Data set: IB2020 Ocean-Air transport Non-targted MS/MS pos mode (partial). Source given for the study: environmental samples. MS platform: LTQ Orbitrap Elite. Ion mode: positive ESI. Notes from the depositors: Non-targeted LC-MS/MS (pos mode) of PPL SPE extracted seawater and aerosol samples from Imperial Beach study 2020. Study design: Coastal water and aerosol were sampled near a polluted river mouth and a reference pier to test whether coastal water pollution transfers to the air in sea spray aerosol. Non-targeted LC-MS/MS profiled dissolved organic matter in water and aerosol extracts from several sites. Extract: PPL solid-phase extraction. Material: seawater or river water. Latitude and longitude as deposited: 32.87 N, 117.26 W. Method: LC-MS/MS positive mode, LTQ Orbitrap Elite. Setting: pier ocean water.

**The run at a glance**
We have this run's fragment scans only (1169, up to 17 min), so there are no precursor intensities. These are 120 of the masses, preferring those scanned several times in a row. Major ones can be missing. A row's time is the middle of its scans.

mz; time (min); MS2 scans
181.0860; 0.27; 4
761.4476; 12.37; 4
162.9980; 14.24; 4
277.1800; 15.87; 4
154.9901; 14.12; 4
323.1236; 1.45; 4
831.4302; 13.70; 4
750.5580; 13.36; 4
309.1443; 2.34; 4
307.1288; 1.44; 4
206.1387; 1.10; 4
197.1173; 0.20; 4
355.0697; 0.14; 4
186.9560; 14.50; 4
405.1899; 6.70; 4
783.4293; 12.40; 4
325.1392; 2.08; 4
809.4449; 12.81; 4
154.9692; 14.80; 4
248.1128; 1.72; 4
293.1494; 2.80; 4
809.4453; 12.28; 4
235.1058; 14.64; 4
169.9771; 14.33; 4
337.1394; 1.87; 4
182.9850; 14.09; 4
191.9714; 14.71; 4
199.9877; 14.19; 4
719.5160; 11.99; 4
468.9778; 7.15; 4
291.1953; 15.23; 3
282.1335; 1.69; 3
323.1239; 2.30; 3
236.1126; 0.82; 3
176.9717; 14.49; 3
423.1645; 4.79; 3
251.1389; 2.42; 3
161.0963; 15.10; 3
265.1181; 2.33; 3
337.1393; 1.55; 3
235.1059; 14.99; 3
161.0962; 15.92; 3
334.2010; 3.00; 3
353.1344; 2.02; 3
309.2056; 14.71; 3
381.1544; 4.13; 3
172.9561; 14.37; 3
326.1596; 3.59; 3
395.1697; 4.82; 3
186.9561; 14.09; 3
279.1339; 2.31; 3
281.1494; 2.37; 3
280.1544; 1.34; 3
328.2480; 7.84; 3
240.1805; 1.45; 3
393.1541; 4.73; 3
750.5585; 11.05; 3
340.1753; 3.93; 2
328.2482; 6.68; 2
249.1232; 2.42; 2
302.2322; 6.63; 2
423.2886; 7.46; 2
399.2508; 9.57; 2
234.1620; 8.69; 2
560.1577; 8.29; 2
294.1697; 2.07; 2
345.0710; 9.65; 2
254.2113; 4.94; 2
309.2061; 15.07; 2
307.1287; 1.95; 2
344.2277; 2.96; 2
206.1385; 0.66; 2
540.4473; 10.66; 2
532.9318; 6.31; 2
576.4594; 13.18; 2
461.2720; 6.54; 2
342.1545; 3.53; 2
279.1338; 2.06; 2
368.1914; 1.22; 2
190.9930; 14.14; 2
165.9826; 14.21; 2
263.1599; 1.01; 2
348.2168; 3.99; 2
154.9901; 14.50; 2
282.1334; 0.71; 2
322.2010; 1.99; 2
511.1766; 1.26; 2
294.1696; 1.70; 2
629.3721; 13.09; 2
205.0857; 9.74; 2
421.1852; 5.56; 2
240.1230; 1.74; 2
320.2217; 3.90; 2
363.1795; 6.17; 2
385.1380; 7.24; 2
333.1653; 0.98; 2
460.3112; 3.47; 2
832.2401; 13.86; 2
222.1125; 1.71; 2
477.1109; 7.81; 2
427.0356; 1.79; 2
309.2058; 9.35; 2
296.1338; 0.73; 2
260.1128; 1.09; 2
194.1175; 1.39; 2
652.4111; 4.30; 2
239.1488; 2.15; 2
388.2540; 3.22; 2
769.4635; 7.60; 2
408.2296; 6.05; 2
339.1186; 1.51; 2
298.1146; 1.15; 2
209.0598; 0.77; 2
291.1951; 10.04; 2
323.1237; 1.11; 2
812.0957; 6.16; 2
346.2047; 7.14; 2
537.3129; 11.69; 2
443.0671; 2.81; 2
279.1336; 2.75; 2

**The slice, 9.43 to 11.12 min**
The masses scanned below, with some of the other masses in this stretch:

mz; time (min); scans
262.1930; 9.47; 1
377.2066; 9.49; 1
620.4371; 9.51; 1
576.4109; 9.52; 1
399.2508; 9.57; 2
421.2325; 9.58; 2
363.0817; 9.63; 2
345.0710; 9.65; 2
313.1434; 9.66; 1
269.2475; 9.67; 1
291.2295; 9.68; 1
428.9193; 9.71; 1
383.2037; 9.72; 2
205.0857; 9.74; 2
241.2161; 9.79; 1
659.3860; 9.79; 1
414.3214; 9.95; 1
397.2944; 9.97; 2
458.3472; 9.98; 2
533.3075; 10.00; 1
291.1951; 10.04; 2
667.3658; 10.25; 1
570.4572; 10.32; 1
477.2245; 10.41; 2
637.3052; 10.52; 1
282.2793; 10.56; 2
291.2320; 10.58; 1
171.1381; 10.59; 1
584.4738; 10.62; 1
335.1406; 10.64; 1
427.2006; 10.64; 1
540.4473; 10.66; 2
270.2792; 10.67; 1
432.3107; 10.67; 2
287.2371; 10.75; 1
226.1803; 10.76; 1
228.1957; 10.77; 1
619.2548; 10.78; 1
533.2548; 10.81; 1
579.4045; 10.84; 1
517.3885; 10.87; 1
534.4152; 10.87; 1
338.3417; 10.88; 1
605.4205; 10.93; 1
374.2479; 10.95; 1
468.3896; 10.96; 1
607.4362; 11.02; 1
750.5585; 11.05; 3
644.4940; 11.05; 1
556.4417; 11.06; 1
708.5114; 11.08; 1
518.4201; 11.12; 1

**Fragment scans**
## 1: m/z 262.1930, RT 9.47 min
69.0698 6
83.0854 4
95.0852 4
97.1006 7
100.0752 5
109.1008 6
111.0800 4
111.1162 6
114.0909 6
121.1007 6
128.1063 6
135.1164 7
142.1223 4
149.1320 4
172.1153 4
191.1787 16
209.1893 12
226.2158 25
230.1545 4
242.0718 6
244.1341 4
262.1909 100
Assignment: Precursor loses HCl to 226.2158. Fragments with one fitting formula: 142.1223 C8H16NO+, 128.1063 C7H14NO+, 114.0909 C6H12NO+, 111.1162 C8H15+, 109.1008 C8H13+, 100.0752 C5H10NO+, 97.1006 C7H13+, 95.0852 C7H11+, 83.0854 C6H11+, 69.0698 C5H9+. No formula scored well. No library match.

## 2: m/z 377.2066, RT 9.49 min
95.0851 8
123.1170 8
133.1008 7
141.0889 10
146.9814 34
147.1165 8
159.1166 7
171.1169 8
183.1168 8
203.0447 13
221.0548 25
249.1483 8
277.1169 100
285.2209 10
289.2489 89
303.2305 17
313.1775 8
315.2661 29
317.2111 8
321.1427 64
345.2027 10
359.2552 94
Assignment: Precursor loses C4H8 to 321.1427. Fragments with one fitting formula: 159.1166 C12H15+, 147.1165 C11H15+, 133.1008 C10H13+, 95.0851 C7H11+. No formula scored well. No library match.

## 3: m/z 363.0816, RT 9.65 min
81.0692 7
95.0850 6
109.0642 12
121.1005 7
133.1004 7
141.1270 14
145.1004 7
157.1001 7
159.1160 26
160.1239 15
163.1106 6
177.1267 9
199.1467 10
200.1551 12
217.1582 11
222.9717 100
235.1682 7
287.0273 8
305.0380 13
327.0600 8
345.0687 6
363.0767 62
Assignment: Fragments with one fitting formula: 163.1106 C11H15O+, 159.1160 C12H15+, 157.1001 C12H13+, 145.1004 C11H13+, 141.1270 C9H17O+, 133.1004 C10H13+, 121.1005 C9H13+, 109.0642 C7H9O+, 95.0850 C7H11+, 81.0692 C6H9+. No formula scored well. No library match.

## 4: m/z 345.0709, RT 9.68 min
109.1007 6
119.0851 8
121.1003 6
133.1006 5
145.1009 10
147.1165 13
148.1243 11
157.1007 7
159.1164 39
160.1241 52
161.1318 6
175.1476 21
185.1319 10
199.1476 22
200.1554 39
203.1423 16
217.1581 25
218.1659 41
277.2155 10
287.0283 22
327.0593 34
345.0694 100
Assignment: Precursor loses H2O to 327.0593. Fragments with one fitting formula: 161.1318 C12H17+, 133.1006 C10H13+, 121.1003 C9H13+, 119.0851 C9H11+, 109.1007 C8H13+. No formula scored well. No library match.

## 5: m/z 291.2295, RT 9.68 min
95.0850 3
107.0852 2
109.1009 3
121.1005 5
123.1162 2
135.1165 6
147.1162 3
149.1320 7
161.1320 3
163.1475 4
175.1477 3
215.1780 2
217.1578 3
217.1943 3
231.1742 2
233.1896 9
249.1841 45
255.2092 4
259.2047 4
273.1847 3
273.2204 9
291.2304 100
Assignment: Fragments with one fitting formula: 163.1475 C12H19+, 161.1320 C12H17+, 149.1320 C11H17+, 147.1162 C11H15+, 121.1005 C9H13+, 109.1009 C8H13+, 95.0850 C7H11+. No formula scored well. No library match.

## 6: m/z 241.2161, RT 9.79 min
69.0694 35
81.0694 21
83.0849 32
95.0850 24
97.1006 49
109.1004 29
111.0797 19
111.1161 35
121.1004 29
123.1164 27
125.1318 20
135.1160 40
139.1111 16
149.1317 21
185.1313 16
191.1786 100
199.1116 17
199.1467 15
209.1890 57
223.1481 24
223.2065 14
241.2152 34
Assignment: Likely formula C15H28O2 ([M+H]+, ion C15H29O2+). (p = 0.73). Likely class: Fatty Acyls.
Peak assignments: 241.2152 C15H29O2+ (precursor); 209.1890 C14H25O+ loss of CH4O; 191.1786 C14H23+; 139.1111 C9H15O+ loss of C6H14O; 125.1318 C9H17+ loss of C6H12O2; 123.1164 C9H15+ loss of C6H14O2; 121.1004 C9H13+; 111.1161 C8H15+ loss of C7H14O2; 111.0797 C7H11O+ loss of C8H18O; 109.1004 C8H13+ loss of C7H16O2; 97.1006 C7H13+ loss of C8H16O2; 95.0850 C7H11+ loss of C8H18O2; 83.0849 C6H11+ loss of C9H18O2; 81.0694 C6H9+ loss of C9H20O2; 69.0694 C5H9+ loss of C10H20O2

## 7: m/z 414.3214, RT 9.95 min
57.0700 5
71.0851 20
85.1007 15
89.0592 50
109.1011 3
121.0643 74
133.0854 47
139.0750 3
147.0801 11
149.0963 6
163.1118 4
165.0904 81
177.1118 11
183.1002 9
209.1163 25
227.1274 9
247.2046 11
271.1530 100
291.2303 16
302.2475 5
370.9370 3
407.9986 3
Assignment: Likely formula C23H40O5 ([M+NH4]+, ion C23H44NO5+). (p = 0.98).
Peak assignments: 302.2475 C20H32NO+; 271.1530 C14H23O5+ loss of C9H21N; 227.1274 C12H19O4+ loss of C11H25NO; 209.1163 C12H17O3+; 183.1002 C10H15O3+; 165.0904 C10H13O2+; 163.1118 C11H15O+; 149.0963 C10H13O+; 147.0801 C10H11O+; 121.0643 C8H9O+; 85.1007 C6H13+; 71.0851 C5H11+; 57.0700 C4H9+

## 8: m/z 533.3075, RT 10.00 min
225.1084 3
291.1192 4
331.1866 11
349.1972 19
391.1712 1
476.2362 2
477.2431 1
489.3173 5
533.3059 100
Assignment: Likely formula C28H46O8 ([M+Na]+, ion C28H46NaO8+). (p = 0.86).
Peak assignments: 533.3059 C28H46NaO8+ (precursor); 489.3173 C27H46NaO6+ loss of CO2; 477.2431 C24H38NaO8+ loss of C4H8; 349.1972 C18H30NaO5+ loss of C10H16O3; 331.1866 C18H28NaO4+; 291.1192 C14H20NaO5+; 225.1084 C10H18NaO4+

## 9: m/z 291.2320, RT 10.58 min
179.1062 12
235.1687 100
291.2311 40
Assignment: Likely formula C19H30O2 ([M+H]+, ion C19H31O2+). (p = 0.80).
Peak assignments: 291.2311 C19H31O2+ (precursor); 235.1687 C15H23O2+ loss of C4H8; 179.1062 C11H15O2+ loss of C8H16

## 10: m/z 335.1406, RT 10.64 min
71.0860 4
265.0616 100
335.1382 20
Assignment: Tentative composition C19H24ClO3+. (p = 0.63).
Peak assignments: 335.1382 C19H24ClO3+ (precursor); 265.0616 C14H14ClO3+ loss of C5H10
Ranked candidates for C19H23ClO3 [M+H]+: 0.10 CCCCCOc1cc(C)cc(Oc2cc(C)c(Cl)c(O)c2)c1 (in silico); 0.90 other

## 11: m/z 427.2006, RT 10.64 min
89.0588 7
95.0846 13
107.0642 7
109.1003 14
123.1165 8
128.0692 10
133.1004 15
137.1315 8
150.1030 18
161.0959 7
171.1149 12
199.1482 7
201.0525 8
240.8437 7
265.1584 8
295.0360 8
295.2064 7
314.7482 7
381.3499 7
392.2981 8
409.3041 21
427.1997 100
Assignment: Tentative composition C23H33NaO4P+. Another ion of the same compound would help confirm this.

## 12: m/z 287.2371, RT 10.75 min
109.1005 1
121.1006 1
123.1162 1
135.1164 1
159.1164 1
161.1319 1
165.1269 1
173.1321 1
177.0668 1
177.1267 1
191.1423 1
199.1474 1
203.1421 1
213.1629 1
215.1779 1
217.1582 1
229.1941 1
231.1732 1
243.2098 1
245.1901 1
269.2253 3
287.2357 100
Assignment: Composition C20H31O+; not identified further. (p = 1.00).
Peak assignments: 287.2357 C20H31O+ (precursor); 269.2253 C20H29+ loss of H2O; 243.2098 C18H27+ loss of C2H4O; 231.1732 C16H23O+ loss of C4H8; 229.1941 C17H25+ loss of C3H6O; 217.1582 C15H21O+ loss of C5H10; 215.1779 C16H23+ loss of C4H8O; 213.1629 C16H21+ loss of C4H10O; 203.1421 C14H19O+ loss of C6H12; 199.1474 C15H19+ loss of C5H12O; 191.1423 C13H19O+ loss of C7H12; 177.1267 C12H17O+ loss of C8H14; 173.1321 C13H17+ loss of C7H14O; 165.1269 C11H17O+ loss of C9H14; 161.1319 C12H17+ loss of C8H14O; 159.1164 C12H15+ loss of C8H16O; 135.1164 C10H15+ loss of C10H16O; 123.1162 C9H15+ loss of C11H16O; 121.1006 C9H13+ loss of C11H18O; 109.1005 C8H13+ loss of C12H18O

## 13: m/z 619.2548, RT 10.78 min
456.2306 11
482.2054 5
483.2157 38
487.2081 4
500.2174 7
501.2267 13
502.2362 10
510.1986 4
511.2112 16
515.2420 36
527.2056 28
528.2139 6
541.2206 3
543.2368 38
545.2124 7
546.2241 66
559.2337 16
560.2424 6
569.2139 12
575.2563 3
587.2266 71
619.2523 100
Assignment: Likely formula C36H34N4O6 ([M+H]+, ion C36H35N4O6+). (p = 0.97). Likely class: Tetrapyrroles and derivatives.
Peak assignments: 619.2523 C36H35N4O6+ (precursor); 587.2266 C35H31N4O5+ loss of CH4O; 543.2368 C34H31N4O3+ loss of C2H4O3; 541.2206 C34H29N4O3+ loss of C2H6O3; 528.2139 C35H30NO4+ loss of CH5N3O2; 527.2056 C33H27N4O3+ loss of C3H8O3; 511.2112 C33H27N4O2+ loss of C3H8O4; 502.2362 C34H32NO3+ loss of C2H3N3O3; 482.2054 C29H28N3O4+ loss of C7H7NO2; 456.2306 C33H30NO+ loss of C3H5N3O5

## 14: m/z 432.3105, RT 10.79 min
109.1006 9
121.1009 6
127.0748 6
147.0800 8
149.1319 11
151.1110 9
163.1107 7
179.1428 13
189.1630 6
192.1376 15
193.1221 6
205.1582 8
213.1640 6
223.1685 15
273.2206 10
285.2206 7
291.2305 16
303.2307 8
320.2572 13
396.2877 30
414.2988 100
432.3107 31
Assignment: Composition C26H42NO4+; not identified further. (p = 0.99).
Peak assignments: 432.3107 C26H42NO4+ (precursor); 414.2988 C26H40NO3+ loss of H2O; 396.2877 C26H38NO2+ loss of 2 H2O; 320.2572 C20H34NO2+ loss of C6H8O2; 303.2307 C20H31O2+ loss of C6H11NO2; 291.2305 C19H31O2+ loss of C7H11NO2; 285.2206 C20H29O+ loss of C6H13NO3; 273.2206 C19H29O+ loss of C7H13NO3; 223.1685 C14H23O2+; 205.1582 C14H21O+; 193.1221 C12H17O2+; 192.1376 C12H18NO+; 189.1630 C14H21+; 179.1428 C12H19O+; 163.1107 C11H15O+; 151.1110 C10H15O+; 149.1319 C11H17+; 147.0800 C10H11O+; 127.0748 C7H11O2+; 121.1009 C9H13+; 109.1006 C8H13+

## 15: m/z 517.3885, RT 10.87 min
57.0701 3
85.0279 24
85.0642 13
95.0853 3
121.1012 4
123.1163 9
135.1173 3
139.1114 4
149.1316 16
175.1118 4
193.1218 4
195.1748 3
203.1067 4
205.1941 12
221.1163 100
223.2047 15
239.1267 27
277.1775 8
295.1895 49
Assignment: Tentative composition C32H53O5+. (p = 0.84).
Peak assignments: 295.1895 C17H27O4+; 239.1267 C13H19O4+; 223.2047 C15H27O+; 221.1163 C13H17O3+; 205.1941 C15H25+; 193.1218 C12H17O2+; 149.1316 C11H17+; 123.1163 C9H15+; 121.1012 C9H13+; 85.0642 C5H9O+; 85.0279 C4H5O2+

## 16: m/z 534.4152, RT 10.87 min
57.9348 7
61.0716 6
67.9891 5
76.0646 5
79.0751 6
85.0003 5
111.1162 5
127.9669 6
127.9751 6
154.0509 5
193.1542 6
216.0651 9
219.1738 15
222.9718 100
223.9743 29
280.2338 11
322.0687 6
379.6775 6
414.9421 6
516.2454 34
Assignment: Tentative composition C32H56NO5+. Another ion of the same compound would help confirm this.

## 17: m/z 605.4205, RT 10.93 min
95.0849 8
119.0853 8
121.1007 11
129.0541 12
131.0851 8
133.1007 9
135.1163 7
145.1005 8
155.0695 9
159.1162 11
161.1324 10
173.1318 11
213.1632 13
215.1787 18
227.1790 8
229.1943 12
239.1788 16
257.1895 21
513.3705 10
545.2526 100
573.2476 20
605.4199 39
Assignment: Fragments with one fitting formula: 173.1318 C13H17+, 159.1162 C12H15+, 155.0695 C8H11O3+, 145.1005 C11H13+, 135.1163 C10H15+, 133.1007 C10H13+, 131.0851 C10H11+, 129.0541 C6H9O3+, 121.1007 C9H13+, 119.0853 C9H11+, 95.0849 C7H11+. No formula scored well. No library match.

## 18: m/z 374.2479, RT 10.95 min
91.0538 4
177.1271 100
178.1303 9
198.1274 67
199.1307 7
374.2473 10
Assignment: Tentative composition C26H32NO+. (p = 0.50).
Peak assignments: 374.2473 C26H32NO+ (precursor); 198.1274 C14H16N+ loss of C12H16O; 177.1271 C12H17O+ loss of C14H15N

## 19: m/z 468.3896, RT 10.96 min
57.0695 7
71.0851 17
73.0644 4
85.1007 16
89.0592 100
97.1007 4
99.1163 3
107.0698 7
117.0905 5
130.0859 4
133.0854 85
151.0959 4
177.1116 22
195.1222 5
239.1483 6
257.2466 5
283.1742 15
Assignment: [M+NH4]+ of C24H50O7; a weak lead is Hexaethylene glycol monododecyl ether, CCCCCCCCCCCCOCCOCCOCCOCCOCCOCCO or something close to it. (p = 0.56). Likely class: Organooxygen compounds.
Peak assignments: 283.1742 C12H27O7+ loss of C12H27N; 257.2466 C16H33O2+; 239.1483 C10H23O6+; 195.1222 C8H19O5+; 117.0905 C6H13O2+; 107.0698 C4H11O3+; 85.1007 C6H13+; 71.0851 C5H11+; 57.0695 C4H9+

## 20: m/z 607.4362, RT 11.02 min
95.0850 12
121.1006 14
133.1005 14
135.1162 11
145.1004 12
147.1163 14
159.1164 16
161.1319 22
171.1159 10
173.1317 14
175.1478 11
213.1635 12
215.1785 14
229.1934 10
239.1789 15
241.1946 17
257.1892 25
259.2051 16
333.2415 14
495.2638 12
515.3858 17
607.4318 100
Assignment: Tentative composition C39H59O5+.
Peak assignments: 607.4318 C39H59O5+ (precursor); 515.3858 C36H51O2+ loss of C3H8O3; 333.2415 C21H33O3+; 259.2051 C18H27O+; 257.1892 C18H25O+; 241.1946 C18H25+; 239.1789 C18H23+; 229.1934 C17H25+; 215.1785 C16H23+; 213.1635 C16H21+; 175.1478 C13H19+; 173.1317 C13H17+; 171.1159 C13H15+; 161.1319 C12H17+; 159.1164 C12H15+; 147.1163 C11H15+; 145.1004 C11H13+; 135.1162 C10H15+; 133.1005 C10H13+; 121.1006 C9H13+; 95.0850 C7H11+

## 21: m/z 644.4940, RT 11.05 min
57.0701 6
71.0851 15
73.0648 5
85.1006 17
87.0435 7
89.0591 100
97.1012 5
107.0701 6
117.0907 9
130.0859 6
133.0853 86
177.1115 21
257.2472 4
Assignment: [M+NH4]+ of C32H66O11; a weak lead is CCCCCCCCCCCCOCCOCCOCCOCCOCCOCCOCCOCCOCCOCCO or something close to it. (p = 0.52). Likely class: Organooxygen compounds.
Peak assignments: 177.1115 C8H17O4+; 133.0853 C6H13O3+; 117.0907 C6H13O2+; 107.0701 C4H11O3+; 97.1012 C7H13+; 89.0591 C4H9O2+; 87.0435 C4H7O2+; 85.1006 C6H13+; 73.0648 C4H9O+; 71.0851 C5H11+; 57.0701 C4H9+

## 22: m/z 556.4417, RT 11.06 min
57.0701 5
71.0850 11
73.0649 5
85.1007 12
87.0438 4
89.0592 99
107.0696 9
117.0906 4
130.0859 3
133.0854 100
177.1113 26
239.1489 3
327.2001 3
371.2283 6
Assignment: [M+NH4]+ of C28H58O9; a weak lead is Octaethylene glycol monododecyl ether, CCCCCCCCCCCCOCCOCCOCCOCCOCCOCCOCCOCCO or something close to it. (p = 0.56). Likely class: Organooxygen compounds.
Peak assignments: 177.1113 C8H17O4+; 133.0854 C6H13O3+; 117.0906 C6H13O2+; 107.0696 C4H11O3+; 89.0592 C4H9O2+; 87.0438 C4H7O2+; 85.1007 C6H13+; 73.0649 C4H9O+; 71.0850 C5H11+; 57.0701 C4H9+

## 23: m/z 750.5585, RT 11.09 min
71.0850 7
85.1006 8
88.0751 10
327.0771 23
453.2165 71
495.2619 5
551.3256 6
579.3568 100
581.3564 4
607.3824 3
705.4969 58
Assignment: Precursor loses C2H7N to 705.4969. Fragments with one fitting formula: 88.0751 C4H10NO+, 85.1006 C6H13+, 71.0850 C5H11+. No formula scored well. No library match.

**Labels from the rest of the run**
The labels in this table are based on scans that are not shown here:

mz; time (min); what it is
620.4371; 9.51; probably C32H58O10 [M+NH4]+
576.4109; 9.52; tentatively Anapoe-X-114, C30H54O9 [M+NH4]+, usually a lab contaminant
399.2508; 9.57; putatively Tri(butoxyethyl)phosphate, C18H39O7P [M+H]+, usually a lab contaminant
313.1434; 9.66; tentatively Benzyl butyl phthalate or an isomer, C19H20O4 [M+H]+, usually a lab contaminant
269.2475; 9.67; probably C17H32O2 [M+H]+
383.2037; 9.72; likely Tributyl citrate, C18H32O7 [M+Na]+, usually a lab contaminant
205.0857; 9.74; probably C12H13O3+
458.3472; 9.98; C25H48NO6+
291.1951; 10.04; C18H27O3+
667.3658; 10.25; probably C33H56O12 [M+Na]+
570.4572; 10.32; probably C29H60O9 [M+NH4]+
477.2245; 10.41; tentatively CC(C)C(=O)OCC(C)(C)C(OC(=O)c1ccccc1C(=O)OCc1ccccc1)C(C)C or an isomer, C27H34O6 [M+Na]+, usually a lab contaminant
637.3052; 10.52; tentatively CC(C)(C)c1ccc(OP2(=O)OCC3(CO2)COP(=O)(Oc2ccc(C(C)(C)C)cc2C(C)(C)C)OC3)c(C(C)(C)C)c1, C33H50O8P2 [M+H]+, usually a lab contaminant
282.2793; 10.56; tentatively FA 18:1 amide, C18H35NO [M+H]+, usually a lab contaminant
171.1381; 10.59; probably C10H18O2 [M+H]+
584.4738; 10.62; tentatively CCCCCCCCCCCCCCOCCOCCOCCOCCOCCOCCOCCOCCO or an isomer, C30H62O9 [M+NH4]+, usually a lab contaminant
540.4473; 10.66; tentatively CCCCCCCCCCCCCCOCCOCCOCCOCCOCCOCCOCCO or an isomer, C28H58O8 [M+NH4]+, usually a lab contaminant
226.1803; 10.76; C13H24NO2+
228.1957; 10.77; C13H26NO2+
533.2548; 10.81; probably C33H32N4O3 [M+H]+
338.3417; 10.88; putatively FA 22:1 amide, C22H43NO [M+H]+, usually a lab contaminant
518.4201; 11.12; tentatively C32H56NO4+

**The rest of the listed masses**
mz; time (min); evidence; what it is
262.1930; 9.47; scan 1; not assigned
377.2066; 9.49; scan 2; not assigned
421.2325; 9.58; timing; probably [M+Na]+ of the molecule that gives 399.2508 (putatively Tri(butoxyethyl)phosphate), usually a lab contaminant
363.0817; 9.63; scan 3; not assigned
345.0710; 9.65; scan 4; not assigned
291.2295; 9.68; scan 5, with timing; probably [M+Na]+ of the molecule that gives 269.2475 (C17H32O2)
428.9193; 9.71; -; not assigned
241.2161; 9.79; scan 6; probably C15H28O2 [M+H]+
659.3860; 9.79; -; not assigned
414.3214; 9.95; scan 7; probably C23H40O5 [M+NH4]+
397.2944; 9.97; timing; probably [M+H]+ of the molecule that gives 414.3214 (C23H40O5)
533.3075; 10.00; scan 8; probably C28H46O8 [M+Na]+
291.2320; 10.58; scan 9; probably C19H30O2 [M+H]+
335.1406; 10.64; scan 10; tentatively C19H24ClO3+
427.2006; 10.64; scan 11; tentatively C23H33NaO4P+
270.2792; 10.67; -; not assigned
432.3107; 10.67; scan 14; C26H42NO4+
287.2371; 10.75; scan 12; C20H31O+
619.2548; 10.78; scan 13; probably C36H34N4O6 [M+H]+
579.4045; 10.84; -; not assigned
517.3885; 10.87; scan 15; tentatively C32H53O5+
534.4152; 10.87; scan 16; tentatively C32H56NO5+
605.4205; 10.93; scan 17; not assigned
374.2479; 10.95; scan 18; tentatively C26H32NO+
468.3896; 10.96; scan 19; tentatively Hexaethylene glycol monododecyl ether or an isomer, C24H50O7 [M+NH4]+, usually a lab contaminant
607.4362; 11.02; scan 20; tentatively C39H59O5+
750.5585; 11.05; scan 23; not assigned
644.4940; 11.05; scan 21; tentatively CCCCCCCCCCCCOCCOCCOCCOCCOCCOCCOCCOCCOCCOCCO or an isomer, C32H66O11 [M+NH4]+, usually a lab contaminant
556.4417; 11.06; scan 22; tentatively Octaethylene glycol monododecyl ether or an isomer, C28H58O9 [M+NH4]+, usually a lab contaminant
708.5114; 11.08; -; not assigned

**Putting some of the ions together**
- At 9.57 min, 2 masses probably come from one molecule, putatively Tri(butoxyethyl)phosphate (C18H39O7P), usually a lab contaminant: 399.2508 [M+H]+ and 421.2325 [M+Na]+.
- At 9.67 min, 2 masses probably come from one molecule, C17H32O2: 269.2475 [M+H]+ and 291.2295 [M+Na]+.
- At 9.95 min, 2 masses probably come from one molecule, C23H40O5: 414.3214 [M+NH4]+ and 397.2944 [M+H]+.